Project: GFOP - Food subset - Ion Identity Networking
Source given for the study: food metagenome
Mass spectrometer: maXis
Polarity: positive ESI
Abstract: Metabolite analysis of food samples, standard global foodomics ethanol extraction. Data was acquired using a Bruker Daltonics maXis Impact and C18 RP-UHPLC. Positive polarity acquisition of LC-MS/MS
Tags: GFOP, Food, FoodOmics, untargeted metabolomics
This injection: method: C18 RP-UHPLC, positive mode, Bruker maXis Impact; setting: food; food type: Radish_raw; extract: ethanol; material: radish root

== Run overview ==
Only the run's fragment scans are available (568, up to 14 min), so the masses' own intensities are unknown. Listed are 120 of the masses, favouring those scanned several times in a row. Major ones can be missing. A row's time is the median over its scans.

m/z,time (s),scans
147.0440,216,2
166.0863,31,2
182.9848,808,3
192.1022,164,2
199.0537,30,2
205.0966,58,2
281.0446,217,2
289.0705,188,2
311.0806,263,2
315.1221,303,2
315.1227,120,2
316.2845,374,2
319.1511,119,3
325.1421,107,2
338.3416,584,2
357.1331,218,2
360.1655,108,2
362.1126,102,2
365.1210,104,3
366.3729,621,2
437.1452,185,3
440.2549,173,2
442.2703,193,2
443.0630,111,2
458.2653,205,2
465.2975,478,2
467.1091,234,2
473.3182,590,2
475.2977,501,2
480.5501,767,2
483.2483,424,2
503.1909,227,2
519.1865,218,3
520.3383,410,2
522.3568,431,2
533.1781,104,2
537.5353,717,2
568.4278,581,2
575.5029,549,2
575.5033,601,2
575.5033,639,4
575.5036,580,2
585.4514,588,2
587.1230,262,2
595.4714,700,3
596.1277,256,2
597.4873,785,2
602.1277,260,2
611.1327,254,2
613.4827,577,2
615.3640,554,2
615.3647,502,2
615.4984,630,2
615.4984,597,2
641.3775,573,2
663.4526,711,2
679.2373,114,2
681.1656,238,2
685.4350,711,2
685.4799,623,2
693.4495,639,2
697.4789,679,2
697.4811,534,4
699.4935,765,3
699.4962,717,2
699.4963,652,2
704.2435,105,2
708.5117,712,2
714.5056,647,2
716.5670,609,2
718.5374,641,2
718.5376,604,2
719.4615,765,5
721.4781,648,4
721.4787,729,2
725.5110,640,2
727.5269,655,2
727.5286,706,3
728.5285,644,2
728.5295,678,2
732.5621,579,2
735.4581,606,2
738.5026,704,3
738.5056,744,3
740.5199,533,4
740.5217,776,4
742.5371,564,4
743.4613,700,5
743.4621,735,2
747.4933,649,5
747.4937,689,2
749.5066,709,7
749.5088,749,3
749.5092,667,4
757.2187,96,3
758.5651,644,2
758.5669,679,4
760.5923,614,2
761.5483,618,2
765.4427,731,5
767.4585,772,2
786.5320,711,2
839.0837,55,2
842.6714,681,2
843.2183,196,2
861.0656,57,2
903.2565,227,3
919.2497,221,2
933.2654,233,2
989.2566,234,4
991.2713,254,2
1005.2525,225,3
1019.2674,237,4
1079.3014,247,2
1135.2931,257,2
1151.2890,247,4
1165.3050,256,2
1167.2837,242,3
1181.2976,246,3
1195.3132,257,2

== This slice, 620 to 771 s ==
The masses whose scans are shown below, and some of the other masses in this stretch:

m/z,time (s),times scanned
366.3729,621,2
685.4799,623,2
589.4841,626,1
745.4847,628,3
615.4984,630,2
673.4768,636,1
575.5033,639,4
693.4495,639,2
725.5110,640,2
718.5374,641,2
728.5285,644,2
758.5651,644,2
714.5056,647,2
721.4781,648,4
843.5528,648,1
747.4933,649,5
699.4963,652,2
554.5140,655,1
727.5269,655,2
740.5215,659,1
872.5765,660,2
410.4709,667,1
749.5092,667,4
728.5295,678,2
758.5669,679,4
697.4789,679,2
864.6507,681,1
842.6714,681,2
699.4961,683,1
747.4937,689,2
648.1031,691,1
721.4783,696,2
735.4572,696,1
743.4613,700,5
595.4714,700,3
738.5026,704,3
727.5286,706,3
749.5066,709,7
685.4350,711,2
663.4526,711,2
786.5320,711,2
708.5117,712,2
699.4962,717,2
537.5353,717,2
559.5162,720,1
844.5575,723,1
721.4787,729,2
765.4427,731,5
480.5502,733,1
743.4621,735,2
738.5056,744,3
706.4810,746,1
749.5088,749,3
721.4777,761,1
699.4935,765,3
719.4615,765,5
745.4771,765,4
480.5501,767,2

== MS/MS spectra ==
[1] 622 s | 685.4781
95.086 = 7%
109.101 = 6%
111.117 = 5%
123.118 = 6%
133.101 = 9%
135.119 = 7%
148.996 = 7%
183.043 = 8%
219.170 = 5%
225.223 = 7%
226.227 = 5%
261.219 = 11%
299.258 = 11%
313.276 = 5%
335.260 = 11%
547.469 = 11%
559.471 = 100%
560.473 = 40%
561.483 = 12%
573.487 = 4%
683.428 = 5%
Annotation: [M+H]+ of C38H69O8P; a weak lead is CCC=CCC=CCC=CCCCCCCCC(=O)OC(COC(=O)CCCCCCCCCCCCCC)COP(=O)(O)OCC or something close to it.
Peak assignments:
95.086 C7H11+
109.101 C8H13+
111.117 C8H15+
133.101 C10H13+
183.043 C12H7O2+
299.258 C18H35O3+
335.260 C21H35O3+
547.469 C35H63O4+
559.471 C36H63O4+
573.487 C37H65O4+
Ranked candidates for C38H69O8P [M+H]+:
CCC=CCC=CCC=CCCCCCCCC(=O)OC(COC(=O)CCCCCCCCCCCCCC)COP(=O)(O)OCC: 42%
something else: 58%

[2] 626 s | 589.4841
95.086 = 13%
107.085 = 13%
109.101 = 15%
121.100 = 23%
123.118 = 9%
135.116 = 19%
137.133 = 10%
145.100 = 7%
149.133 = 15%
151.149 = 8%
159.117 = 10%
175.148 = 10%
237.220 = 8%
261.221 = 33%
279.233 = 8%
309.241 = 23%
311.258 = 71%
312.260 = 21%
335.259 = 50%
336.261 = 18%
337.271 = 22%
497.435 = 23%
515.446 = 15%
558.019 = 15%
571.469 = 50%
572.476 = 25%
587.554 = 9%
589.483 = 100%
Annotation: Ion C37H65O5+, likely [M+H]+ of C37H64O5; structure open.
Peak assignments:
95.086 C7H11+
107.085 C8H11+
109.101 C8H13+
121.100 C9H13+
135.116 C10H15+
137.133 C10H17+
149.133 C11H17+
151.149 C11H19+
159.117 C12H15+
175.148 C13H19+
261.221 C18H29O+
279.233 C18H31O2+
309.241 C19H33O3+
311.258 C19H35O3+
335.259 C21H35O3+
497.435 C34H57O2+ (C3H8O3 lost)
515.446 C34H59O3+ (C3H6O2 lost)
571.469 C37H63O4+ (H2O lost)
589.483 C37H65O5+ (precursor)

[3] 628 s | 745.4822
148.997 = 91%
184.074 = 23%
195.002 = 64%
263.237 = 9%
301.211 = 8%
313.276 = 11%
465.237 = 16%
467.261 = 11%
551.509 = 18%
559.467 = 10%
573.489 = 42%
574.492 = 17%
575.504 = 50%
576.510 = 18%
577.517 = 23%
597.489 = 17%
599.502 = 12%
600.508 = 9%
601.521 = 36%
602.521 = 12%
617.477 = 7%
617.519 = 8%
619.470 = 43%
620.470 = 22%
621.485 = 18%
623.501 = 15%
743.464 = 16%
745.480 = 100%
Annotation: Ion C41H71NaO8P+, likely [M+Na]+ of C41H71O8P; structure open. Class: Glycerophospholipids. A better scan would help confirm this.
Peak assignments:
148.997 C2H7NaO4P+
195.002 C3H9NaO6P+
263.237 C18H31O+
465.237 C23H39NaO6P+
573.489 C37H65O4+
575.504 C37H67O4+
597.489 C39H65O4+
601.521 C39H69O4+
621.485 C39H66NaO4+
623.501 C39H68NaO4+
745.480 C41H71NaO8P+ (precursor)

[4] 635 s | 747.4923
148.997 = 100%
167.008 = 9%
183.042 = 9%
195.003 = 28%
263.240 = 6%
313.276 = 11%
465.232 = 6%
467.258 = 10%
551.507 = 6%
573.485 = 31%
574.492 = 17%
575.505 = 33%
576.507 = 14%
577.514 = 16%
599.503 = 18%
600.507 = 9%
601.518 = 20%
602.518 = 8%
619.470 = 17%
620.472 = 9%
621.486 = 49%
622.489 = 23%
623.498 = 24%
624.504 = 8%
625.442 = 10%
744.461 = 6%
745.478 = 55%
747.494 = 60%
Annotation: [M+Na]+ of C41H73O8P; a weak lead is CCC=CCC=CCC=CCCCCCC(=O)OC(COC(=O)CCCCCCCCCC=CCCCCCCCC)COP(=O)(O)OCC or something close to it. This ion alone may not settle the call.
Peak assignments:
148.997 C2H7NaO4P+
167.008 C2H9NaO5P+
195.003 C3H9NaO6P+
467.258 C25H40O6P+
575.505 C37H67O4+
577.514 C35H70NaO4+
623.498 C39H68NaO4+
747.494 C41H73NaO8P+ (precursor)

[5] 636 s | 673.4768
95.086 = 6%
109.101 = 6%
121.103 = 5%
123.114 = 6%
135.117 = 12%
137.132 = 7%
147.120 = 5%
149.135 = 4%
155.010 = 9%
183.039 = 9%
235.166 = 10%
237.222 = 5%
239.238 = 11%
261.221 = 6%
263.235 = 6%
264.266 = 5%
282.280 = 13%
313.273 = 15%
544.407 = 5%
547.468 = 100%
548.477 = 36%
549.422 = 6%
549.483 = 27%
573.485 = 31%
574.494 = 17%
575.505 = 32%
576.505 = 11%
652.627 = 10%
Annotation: Small ions: 137.132 C10H17+, 135.117 C10H15+, 109.101 C8H13+, 95.086 C7H11+. No confident formula. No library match.

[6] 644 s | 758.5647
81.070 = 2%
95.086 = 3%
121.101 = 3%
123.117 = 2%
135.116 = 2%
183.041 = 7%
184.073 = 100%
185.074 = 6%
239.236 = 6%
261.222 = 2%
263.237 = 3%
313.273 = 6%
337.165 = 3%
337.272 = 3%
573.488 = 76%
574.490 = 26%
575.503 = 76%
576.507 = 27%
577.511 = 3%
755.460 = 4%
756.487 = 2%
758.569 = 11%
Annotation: PC 34:2, C42H80NO8P, [M+H]+; phosphatidylcholine by its class-specific fragments.
Peak assignments:
183.041 C5H12O5P+
184.073 C5H15NO4P+
239.236 C16H31O+
313.273 C19H37O3+
573.488 C37H65O4+
575.503 C37H67O4+
758.569 C42H81NO8P+ (precursor)

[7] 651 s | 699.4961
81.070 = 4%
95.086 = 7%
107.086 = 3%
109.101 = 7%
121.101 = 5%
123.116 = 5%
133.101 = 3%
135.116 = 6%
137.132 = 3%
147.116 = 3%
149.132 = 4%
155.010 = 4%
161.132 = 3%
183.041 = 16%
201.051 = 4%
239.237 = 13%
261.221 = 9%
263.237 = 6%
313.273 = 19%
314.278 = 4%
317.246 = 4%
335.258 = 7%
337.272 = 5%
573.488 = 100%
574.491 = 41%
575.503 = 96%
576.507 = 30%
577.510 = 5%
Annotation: [M+H]+ of C39H71O8P: CCC=CCC=CCC=CCCCCCCCC(=O)OC(COC(=O)CCCCCCCCCCCCCCC)COP(=O)(O)OCC, or an isomer much like it.
Peak assignments:
95.086 C7H11+
109.101 C8H13+
121.101 C9H13+
123.116 C9H15+
135.116 C10H15+
149.132 C11H17+
155.010 C3H8O5P+
183.041 C5H12O5P+
239.237 C16H31O+
261.221 C18H29O+
263.237 C18H31O+
313.273 C19H37O3+
335.258 C21H35O3+
337.272 C21H37O3+
573.488 C37H65O4+
575.503 C37H67O4+
Ranked candidates for C39H71O8P [M+H]+:
CCC=CCC=CCC=CCCCCCCCC(=O)OC(COC(=O)CCCCCCCCCCCCCCC)COP(=O)(O)OCC: 47%
something else: 53%

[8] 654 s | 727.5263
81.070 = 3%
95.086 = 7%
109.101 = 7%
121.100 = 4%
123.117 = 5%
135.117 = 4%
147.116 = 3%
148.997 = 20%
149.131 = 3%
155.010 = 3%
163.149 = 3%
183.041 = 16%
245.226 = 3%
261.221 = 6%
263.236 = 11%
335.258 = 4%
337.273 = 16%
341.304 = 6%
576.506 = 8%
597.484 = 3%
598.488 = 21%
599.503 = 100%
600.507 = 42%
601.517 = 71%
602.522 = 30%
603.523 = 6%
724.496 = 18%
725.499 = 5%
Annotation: [M+H]+ of C41H75O8P; a weak lead is CCCCCC=CCC=CCCCCCCCC(=O)OC(COC(=O)CCCCCCCC=CCCCCCCCC)COP(=O)(O)OCC or something close to it.
Peak assignments:
95.086 C7H11+
109.101 C8H13+
123.117 C9H15+
135.117 C10H15+
183.041 C5H12O5P+
261.221 C18H29O+
263.236 C18H31O+
337.273 C21H37O3+
341.304 C21H41O3+
599.503 C39H67O4+
601.517 C39H69O4+

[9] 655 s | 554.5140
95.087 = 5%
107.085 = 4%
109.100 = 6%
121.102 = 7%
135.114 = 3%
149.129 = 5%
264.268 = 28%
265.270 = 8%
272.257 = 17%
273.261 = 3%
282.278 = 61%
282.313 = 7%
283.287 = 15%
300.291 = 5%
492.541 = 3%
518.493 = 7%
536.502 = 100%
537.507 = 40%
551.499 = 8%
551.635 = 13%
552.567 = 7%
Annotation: Ion C34H68NO4+, likely [M+H]+ of C34H67NO4; structure open. Class: Sphingolipids.
Peak assignments:
121.102 C9H13+
264.268 C18H34N+
272.257 C16H34NO2+
282.278 C18H36NO+
300.291 C18H38NO2+
518.493 C34H64NO2+ (2 H2O lost)
536.502 C34H66NO3+ (H2O lost)

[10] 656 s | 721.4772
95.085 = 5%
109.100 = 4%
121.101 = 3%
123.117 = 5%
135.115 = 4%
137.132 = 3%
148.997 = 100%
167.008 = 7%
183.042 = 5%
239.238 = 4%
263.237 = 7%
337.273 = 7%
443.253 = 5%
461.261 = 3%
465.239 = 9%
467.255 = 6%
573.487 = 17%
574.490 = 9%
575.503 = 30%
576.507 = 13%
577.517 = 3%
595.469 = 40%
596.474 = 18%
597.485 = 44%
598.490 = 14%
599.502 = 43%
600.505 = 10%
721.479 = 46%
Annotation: Appears at about the same time as scan 7, and together they fit one molecule, C39H71O8P, as [M+H]+ there and [M+Na]+ here. [M+Na]+ of C39H71O8P: CCC=CCC=CCC=CCCCCCCCC(=O)OC(COC(=O)CCCCCCCCCCCCCCC)COP(=O)(O)OCC, or an isomer much like it.
Peak assignments:
95.085 C7H11+
109.100 C8H13+
123.117 C9H15+
148.997 C2H7NaO4P+
167.008 C2H9NaO5P+
239.238 C16H31O+
263.237 C18H31O+
337.273 C21H37O3+
465.239 C23H39NaO6P+
597.485 C37H66NaO4+
599.502 C37H68NaO4+
721.479 C39H71NaO8P+ (precursor)
Ranked candidates for C39H71O8P [M+Na]+:
CCC=CCC=CCC=CCCCCCCCC(=O)OC(COC(=O)CCCCCCCCCCCCCCC)COP(=O)(O)OCC: 32%
CCCC=CCC=CCCCCCCCC(=O)OC(COC(=O)CCCCCCCC=CCCCCCCCC)COP(=O)(O)OCC: 4%
CCC=CCC=CCC=CCCCCCCCCCC(=O)OC(COC(=O)CCCCCCCCCCCCC)COP(=O)(O)OCC: 3%
something else: 61%

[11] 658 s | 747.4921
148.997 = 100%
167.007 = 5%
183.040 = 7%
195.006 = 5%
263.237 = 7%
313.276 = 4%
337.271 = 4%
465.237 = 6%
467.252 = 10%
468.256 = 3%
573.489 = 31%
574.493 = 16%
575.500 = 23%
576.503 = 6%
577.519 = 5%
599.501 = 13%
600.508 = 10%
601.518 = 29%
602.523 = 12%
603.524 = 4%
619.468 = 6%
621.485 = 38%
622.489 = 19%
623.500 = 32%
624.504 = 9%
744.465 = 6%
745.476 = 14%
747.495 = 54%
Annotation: Ion C41H73NaO8P+, likely [M+Na]+ of C41H73O8P; structure open.
Peak assignments:
148.997 C2H7NaO4P+
263.237 C18H31O+
465.237 C23H39NaO6P+
467.252 C23H41NaO6P+
573.489 C37H65O4+
623.500 C39H68NaO4+
747.495 C41H73NaO8P+ (precursor)

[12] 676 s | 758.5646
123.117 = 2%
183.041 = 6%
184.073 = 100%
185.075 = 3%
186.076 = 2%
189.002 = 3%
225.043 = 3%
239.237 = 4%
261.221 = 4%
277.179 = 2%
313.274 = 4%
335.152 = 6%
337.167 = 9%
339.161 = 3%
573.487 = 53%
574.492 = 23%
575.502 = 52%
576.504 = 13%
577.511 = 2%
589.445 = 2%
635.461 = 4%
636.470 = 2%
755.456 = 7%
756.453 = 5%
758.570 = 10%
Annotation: PC 34:2, C42H80NO8P, [M+H]+; phosphatidylcholine by its class-specific fragments. Only the total of carbons and double bonds is known.
Peak assignments:
183.041 C5H12O5P+
184.073 C5H15NO4P+
313.274 C19H37O3+
573.487 C37H65O4+
575.502 C37H67O4+
758.570 C42H81NO8P+ (precursor)

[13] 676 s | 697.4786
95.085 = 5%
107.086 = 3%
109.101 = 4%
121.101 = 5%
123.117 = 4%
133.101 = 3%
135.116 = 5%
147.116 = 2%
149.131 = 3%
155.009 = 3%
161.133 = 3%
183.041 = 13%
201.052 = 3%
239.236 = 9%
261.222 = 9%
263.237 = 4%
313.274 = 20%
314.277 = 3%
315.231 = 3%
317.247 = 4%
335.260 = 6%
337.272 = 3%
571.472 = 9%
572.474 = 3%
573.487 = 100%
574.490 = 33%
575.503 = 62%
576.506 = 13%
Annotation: Best ion formula, uncertain: C39H70O8P+. This ion alone may not settle the call.
Peak assignments:
95.085 C7H11+
109.101 C8H13+
121.101 C9H13+
135.116 C10H15+
183.041 C5H12O5P+
239.236 C16H31O+
261.222 C18H29O+
263.237 C18H31O+
313.274 C19H37O3+
335.260 C21H35O3+
571.472 C37H63O4+
573.487 C37H65O4+
575.503 C37H67O4+

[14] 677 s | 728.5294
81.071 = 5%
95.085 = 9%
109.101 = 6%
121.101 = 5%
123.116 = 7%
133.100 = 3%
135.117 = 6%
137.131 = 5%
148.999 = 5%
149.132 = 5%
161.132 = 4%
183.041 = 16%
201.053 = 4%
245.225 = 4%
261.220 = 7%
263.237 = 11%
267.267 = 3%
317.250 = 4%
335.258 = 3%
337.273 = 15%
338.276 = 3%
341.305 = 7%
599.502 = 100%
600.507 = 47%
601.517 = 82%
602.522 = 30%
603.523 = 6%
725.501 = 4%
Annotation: Small ions: 135.117 C10H15+, 123.116 C9H15+, 121.101 C9H13+, 109.101 C8H13+, 95.085 C7H11+. No confident formula. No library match.

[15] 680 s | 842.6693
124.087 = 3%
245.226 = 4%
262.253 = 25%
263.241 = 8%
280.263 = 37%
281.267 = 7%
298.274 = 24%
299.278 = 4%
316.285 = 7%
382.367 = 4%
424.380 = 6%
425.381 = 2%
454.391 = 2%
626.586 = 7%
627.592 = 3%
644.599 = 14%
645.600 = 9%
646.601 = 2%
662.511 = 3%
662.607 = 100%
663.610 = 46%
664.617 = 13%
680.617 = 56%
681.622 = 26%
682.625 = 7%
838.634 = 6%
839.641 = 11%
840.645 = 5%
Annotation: A weak lead: HexCer 42:2;O4, C48H91NO10, [M+H]+.
Peak assignments:
245.226 C18H29+
262.253 C18H32N+
280.263 C18H34NO+
298.274 C18H36NO2+
316.285 C18H38NO3+
424.380 C26H50NO3+
644.599 C42H78NO3+
662.607 C42H80NO4+
664.617 C46H80O2+•
680.617 C42H82NO5+

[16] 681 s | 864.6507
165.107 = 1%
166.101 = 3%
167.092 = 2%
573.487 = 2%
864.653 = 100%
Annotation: Comes out with scan 15, and the two masses fit one molecule, C48H91NO10, as [M+H]+ there and [M+Na]+ here. The ion is then C48H91NNaO10+.

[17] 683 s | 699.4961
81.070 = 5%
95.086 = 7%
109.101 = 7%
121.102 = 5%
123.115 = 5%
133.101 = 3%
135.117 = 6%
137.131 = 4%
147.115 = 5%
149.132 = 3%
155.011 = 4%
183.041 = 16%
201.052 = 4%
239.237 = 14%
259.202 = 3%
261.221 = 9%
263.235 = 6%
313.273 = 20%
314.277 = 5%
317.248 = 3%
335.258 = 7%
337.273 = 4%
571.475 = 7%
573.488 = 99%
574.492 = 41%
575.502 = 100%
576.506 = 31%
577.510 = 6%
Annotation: [M+H]+ of C39H71O8P: CCC=CCC=CCC=CCCCCCCCC(=O)OC(COC(=O)CCCCCCCCCCCCCCC)COP(=O)(O)OCC, or an isomer much like it. Class: Glycerophospholipids.
Peak assignments:
81.070 C6H9+
95.086 C7H11+
109.101 C8H13+
121.102 C9H13+
135.117 C10H15+
155.011 C3H8O5P+
183.041 C5H12O5P+
239.237 C16H31O+
261.221 C18H29O+
313.273 C19H37O3+
335.258 C21H35O3+
337.273 C21H37O3+
571.475 C37H63O4+
573.488 C37H65O4+
575.502 C37H67O4+
Ranked candidates for C39H71O8P [M+H]+:
CCC=CCC=CCC=CCCCCCCCC(=O)OC(COC(=O)CCCCCCCCCCCCCCC)COP(=O)(O)OCC: 46%
something else: 54%

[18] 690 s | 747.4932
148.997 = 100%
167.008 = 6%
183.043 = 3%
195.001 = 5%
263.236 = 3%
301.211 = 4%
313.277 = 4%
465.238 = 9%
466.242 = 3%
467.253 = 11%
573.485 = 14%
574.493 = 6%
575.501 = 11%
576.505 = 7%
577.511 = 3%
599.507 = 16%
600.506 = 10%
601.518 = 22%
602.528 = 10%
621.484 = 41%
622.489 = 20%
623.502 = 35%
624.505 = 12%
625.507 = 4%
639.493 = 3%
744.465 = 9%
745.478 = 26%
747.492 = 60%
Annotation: Ion C41H73NaO8P+, likely [M+Na]+ of C41H73O8P; structure open.
Peak assignments:
148.997 C2H7NaO4P+
167.008 C2H9NaO5P+
602.528 C39H70O4+•
623.502 C39H68NaO4+
747.492 C41H73NaO8P+ (precursor)

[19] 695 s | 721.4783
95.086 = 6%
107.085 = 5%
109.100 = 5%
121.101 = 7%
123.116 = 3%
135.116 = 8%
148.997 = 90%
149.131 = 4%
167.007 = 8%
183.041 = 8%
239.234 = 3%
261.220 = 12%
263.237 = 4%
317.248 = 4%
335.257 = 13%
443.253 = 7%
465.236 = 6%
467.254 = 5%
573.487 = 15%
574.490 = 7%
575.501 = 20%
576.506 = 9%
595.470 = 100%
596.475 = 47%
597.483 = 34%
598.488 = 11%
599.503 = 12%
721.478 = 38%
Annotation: Ion C39H71NaO8P+, likely [M+Na]+ of C39H71O8P; structure open.
Peak assignments:
95.086 C7H11+
107.085 C8H11+
109.100 C8H13+
121.101 C9H13+
135.116 C10H15+
148.997 C2H7NaO4P+
167.007 C2H9NaO5P+
261.220 C18H29O+
317.248 C21H33O2+
335.257 C21H35O3+
465.236 C23H39NaO6P+
597.483 C37H66NaO4+
599.503 C37H68NaO4+
721.478 C39H71NaO8P+ (precursor)

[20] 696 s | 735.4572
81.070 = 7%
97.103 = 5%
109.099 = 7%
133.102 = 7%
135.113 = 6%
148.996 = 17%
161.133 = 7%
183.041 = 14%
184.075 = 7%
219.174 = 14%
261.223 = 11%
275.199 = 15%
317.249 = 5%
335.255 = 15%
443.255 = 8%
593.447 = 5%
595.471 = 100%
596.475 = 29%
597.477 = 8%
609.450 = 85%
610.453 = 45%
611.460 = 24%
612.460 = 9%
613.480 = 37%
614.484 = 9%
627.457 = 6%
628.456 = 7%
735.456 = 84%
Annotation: Small ions: 133.102 C10H13+, 81.070 C6H9+. No confident formula. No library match.

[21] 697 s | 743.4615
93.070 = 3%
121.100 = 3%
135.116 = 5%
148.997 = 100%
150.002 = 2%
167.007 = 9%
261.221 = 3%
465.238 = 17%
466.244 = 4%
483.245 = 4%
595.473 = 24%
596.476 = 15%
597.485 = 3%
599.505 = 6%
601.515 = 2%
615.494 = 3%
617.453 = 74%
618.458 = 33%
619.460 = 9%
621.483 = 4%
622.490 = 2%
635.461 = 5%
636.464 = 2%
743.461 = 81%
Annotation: Elutes with scan 19, and the two masses fit one molecule, C39H71O8P, as [M+Na]+ there and [M+2Na-H]+ here. Going by this scan only: [M+Na]+ of C41H69O8P; a weak lead is CCC=CCC=CCC=CCCCCCCCC(=O)OCC(COP(=O)(O)OCC)OC(=O)CCCCCCCC=CCC=CCC=CCC or something close to it.
Peak assignments:
135.116 C10H15+
148.997 C2H7NaO4P+
595.473 C39H63O4+
596.476 C37H65NaO4+•
599.505 C39H67O4+
621.483 C39H66NaO4+
635.461 C39H64NaO5+
743.461 C41H69NaO8P+ (precursor)

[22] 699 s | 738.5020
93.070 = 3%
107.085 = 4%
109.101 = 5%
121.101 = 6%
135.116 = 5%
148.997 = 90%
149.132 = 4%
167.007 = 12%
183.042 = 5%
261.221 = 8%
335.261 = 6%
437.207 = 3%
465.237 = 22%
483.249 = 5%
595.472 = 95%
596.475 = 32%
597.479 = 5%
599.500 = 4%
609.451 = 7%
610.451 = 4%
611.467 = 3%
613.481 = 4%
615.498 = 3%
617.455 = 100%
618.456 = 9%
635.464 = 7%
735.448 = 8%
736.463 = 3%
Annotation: Best ion formula, uncertain: C41H73NO8P+.
Peak assignments:
107.085 C8H11+
109.101 C8H13+
121.101 C9H13+
135.116 C10H15+
183.042 C5H12O5P+
261.221 C18H29O+
483.249 C25H40O7P+
617.455 C34H66O7P+

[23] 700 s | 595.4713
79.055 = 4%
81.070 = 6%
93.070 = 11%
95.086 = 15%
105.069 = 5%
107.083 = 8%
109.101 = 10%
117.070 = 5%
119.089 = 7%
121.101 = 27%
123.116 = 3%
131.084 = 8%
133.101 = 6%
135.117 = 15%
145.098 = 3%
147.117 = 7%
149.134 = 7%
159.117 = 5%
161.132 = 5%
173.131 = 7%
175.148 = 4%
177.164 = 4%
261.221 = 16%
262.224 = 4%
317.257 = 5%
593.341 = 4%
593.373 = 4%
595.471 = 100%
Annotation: Composition C39H63O4+; not identified further.
Peak assignments:
79.055 C6H7+
81.070 C6H9+
93.070 C7H9+
95.086 C7H11+
105.069 C8H9+
109.101 C8H13+
117.070 C9H9+
121.101 C9H13+
123.116 C9H15+
133.101 C10H13+
135.117 C10H15+
147.117 C11H15+
159.117 C12H15+
161.132 C12H17+
175.148 C13H19+
177.164 C13H21+
261.221 C18H29O+
595.471 C39H63O4+ (precursor)

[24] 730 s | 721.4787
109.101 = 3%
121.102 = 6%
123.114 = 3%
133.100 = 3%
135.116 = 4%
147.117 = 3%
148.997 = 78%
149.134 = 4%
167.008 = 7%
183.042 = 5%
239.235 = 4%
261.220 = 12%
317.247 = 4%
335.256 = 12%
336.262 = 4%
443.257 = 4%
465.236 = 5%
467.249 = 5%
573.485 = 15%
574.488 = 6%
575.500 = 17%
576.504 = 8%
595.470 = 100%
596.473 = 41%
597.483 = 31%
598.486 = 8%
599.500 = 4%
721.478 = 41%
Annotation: Ion C39H71NaO8P+, likely [M+Na]+ of C39H71O8P; structure open.
Peak assignments:
121.102 C9H13+
135.116 C10H15+
148.997 C2H7NaO4P+
167.008 C2H9NaO5P+
335.256 C19H36NaO3+
465.236 C23H39NaO6P+
597.483 C37H66NaO4+
599.500 C37H68NaO4+
721.478 C39H71NaO8P+ (precursor)

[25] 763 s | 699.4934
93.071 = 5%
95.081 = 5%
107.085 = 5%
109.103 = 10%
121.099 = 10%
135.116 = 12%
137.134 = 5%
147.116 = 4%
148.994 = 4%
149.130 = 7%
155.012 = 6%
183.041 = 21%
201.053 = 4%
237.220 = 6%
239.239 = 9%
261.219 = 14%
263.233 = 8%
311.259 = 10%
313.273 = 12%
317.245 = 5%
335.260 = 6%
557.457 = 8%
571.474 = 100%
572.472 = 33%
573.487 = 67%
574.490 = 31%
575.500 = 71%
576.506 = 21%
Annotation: Ion C39H72O8P+, likely [M+H]+ of C39H71O8P; structure open.
Peak assignments:
107.085 C8H11+
147.116 C11H15+
183.041 C5H12O5P+
201.053 C5H14O6P+
237.220 C16H29O+
311.259 C19H35O3+
313.273 C19H37O3+
335.260 C21H35O3+
557.457 C36H61O4+
571.474 C37H63O4+
573.487 C37H65O4+
575.500 C37H67O4+

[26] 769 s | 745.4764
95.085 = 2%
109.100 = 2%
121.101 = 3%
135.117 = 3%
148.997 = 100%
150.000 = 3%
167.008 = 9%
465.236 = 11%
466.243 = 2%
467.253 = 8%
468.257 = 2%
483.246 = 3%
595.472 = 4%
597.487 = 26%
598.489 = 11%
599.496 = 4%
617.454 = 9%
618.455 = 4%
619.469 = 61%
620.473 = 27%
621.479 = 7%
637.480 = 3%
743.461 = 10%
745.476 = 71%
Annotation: Ion C41H71NaO8P+, likely [M+Na]+ of C41H71O8P; structure open.
Peak assignments:
148.997 C2H7NaO4P+
167.008 C2H9NaO5P+
465.236 C23H39NaO6P+
745.476 C41H71NaO8P+ (precursor)

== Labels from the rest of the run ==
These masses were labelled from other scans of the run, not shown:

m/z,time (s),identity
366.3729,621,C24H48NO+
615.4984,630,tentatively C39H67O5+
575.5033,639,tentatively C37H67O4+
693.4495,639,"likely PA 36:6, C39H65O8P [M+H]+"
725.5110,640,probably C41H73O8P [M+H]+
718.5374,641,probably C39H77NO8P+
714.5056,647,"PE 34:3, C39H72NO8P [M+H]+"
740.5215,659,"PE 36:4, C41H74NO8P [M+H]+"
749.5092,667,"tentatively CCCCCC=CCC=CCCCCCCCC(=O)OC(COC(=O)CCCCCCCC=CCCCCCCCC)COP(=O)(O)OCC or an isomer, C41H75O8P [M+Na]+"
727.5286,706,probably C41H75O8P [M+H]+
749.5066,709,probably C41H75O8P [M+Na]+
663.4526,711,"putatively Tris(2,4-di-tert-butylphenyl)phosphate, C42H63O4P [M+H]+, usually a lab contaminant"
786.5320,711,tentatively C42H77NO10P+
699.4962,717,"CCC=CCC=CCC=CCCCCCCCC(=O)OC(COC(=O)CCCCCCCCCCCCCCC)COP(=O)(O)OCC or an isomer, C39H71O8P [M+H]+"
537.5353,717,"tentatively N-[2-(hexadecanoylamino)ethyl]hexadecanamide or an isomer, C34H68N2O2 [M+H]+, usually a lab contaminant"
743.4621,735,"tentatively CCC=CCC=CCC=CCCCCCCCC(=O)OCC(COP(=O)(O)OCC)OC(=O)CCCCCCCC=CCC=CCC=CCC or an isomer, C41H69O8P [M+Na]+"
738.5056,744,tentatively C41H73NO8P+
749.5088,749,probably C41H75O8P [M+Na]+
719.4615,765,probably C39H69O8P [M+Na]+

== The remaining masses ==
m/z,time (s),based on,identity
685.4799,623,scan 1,"tentatively CCC=CCC=CCC=CCCCCCCCC(=O)OC(COC(=O)CCCCCCCCCCCCCC)COP(=O)(O)OCC or an isomer, C38H69O8P [M+H]+"
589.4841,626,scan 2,probably C37H64O5 [M+H]+
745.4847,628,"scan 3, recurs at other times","probably C41H71O8P [M+Na]+ (perhaps background, or a peak's tail)"
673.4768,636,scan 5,no label
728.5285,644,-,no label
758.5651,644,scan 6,"PC 34:2, C42H80NO8P [M+H]+"
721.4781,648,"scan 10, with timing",probably [M+Na]+ of the molecule that gives 699.4963 (C39H71O8P)
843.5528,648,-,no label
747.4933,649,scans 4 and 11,"tentatively CCC=CCC=CCC=CCCCCCC(=O)OC(COC(=O)CCCCCCCCCC=CCCCCCCCC)COP(=O)(O)OCC or an isomer, C41H73O8P [M+Na]+"
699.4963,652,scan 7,"CCC=CCC=CCC=CCCCCCCCC(=O)OC(COC(=O)CCCCCCCCCCCCCCC)COP(=O)(O)OCC or an isomer, C39H71O8P [M+H]+"
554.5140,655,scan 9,probably C34H67NO4 [M+H]+
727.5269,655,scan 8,"tentatively CCCCCC=CCC=CCCCCCCCC(=O)OC(COC(=O)CCCCCCCC=CCCCCCCCC)COP(=O)(O)OCC or an isomer, C41H75O8P [M+H]+"
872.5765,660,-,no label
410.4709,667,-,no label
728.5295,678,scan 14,no label
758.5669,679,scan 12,"PC 34:2, C42H80NO8P [M+H]+"
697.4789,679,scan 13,tentatively C39H70O8P+
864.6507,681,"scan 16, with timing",probably [M+Na]+ of the molecule that gives 842.6714 (tentatively HexCer 42:2;O4)
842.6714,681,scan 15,"tentatively HexCer 42:2;O4, C48H91NO10 [M+H]+"
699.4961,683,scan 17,"CCC=CCC=CCC=CCCCCCCCC(=O)OC(COC(=O)CCCCCCCCCCCCCCC)COP(=O)(O)OCC or an isomer, C39H71O8P [M+H]+"
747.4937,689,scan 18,probably C41H73O8P [M+Na]+
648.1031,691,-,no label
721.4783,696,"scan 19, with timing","probably C39H71O8P [M+Na]+, though it may just be [M+H]+ of the molecule that gives 743.4613 (C41H69O8P)"
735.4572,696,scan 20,no label
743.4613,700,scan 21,"tentatively CCC=CCC=CCC=CCCCCCCCC(=O)OCC(COP(=O)(O)OCC)OC(=O)CCCCCCCC=CCC=CCC=CCC or an isomer, C41H69O8P [M+Na]+"
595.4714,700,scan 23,C39H63O4+
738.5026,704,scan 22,tentatively C41H73NO8P+
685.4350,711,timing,"probably [M+Na]+ of the molecule that gives 663.4526 (putatively Tris(2,4-di-tert-butylphenyl)phosphate), usually a lab contaminant"
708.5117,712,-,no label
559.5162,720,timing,"probably [M+Na]+ of the molecule that gives 537.5353 (tentatively N-[2-(hexadecanoylamino)ethyl]hexadecanamide or an isomer), usually a lab contaminant"
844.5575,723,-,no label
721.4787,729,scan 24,probably C39H71O8P [M+Na]+
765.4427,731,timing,probably [M+2Na-H]+ of the molecule that gives 743.4621 (C41H69O8P)
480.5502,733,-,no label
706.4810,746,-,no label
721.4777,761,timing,probably [M+Na]+ of the molecule that gives 699.4935 (C39H71O8P)
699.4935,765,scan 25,probably C39H71O8P [M+H]+
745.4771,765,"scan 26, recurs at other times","probably C41H71O8P [M+Na]+ (perhaps background, or a peak's tail)"
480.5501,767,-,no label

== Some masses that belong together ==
- At 652 s, 2 masses probably come from one molecule, CCC=CCC=CCC=CCCCCCCCC(=O)OC(COC(=O)CCCCCCCCCCCCCCC)COP(=O)(O)OCC or an isomer (C39H71O8P): 699.4963 [M+H]+ and 721.4781 [M+Na]+.
- At 681 s, 2 masses probably come from one molecule, tentatively HexCer 42:2;O4 (C48H91NO10): 842.6714 [M+H]+ and 864.6507 [M+Na]+.
- At 711 s, 2 masses probably come from one molecule, putatively Tris(2,4-di-tert-butylphenyl)phosphate (C42H63O4P), usually a lab contaminant: 663.4526 [M+H]+ and 685.4350 [M+Na]+.
- At 717 s, 2 masses probably come from one molecule, tentatively N-[2-(hexadecanoylamino)ethyl]hexadecanamide or an isomer (C34H68N2O2), usually a lab contaminant: 537.5353 [M+H]+ and 559.5162 [M+Na]+.
- At 735 s, 2 masses probably come from one molecule, tentatively CCC=CCC=CCC=CCCCCCCCC(=O)OCC(COP(=O)(O)OCC)OC(=O)CCCCCCCC=CCC=CCC=CCC or an isomer (C41H69O8P): 743.4621 [M+Na]+ and 765.4427 [M+2Na-H]+.
- At 765 s, 2 masses probably come from one molecule, C39H71O8P: 699.4935 [M+H]+ and 721.4777 [M+Na]+.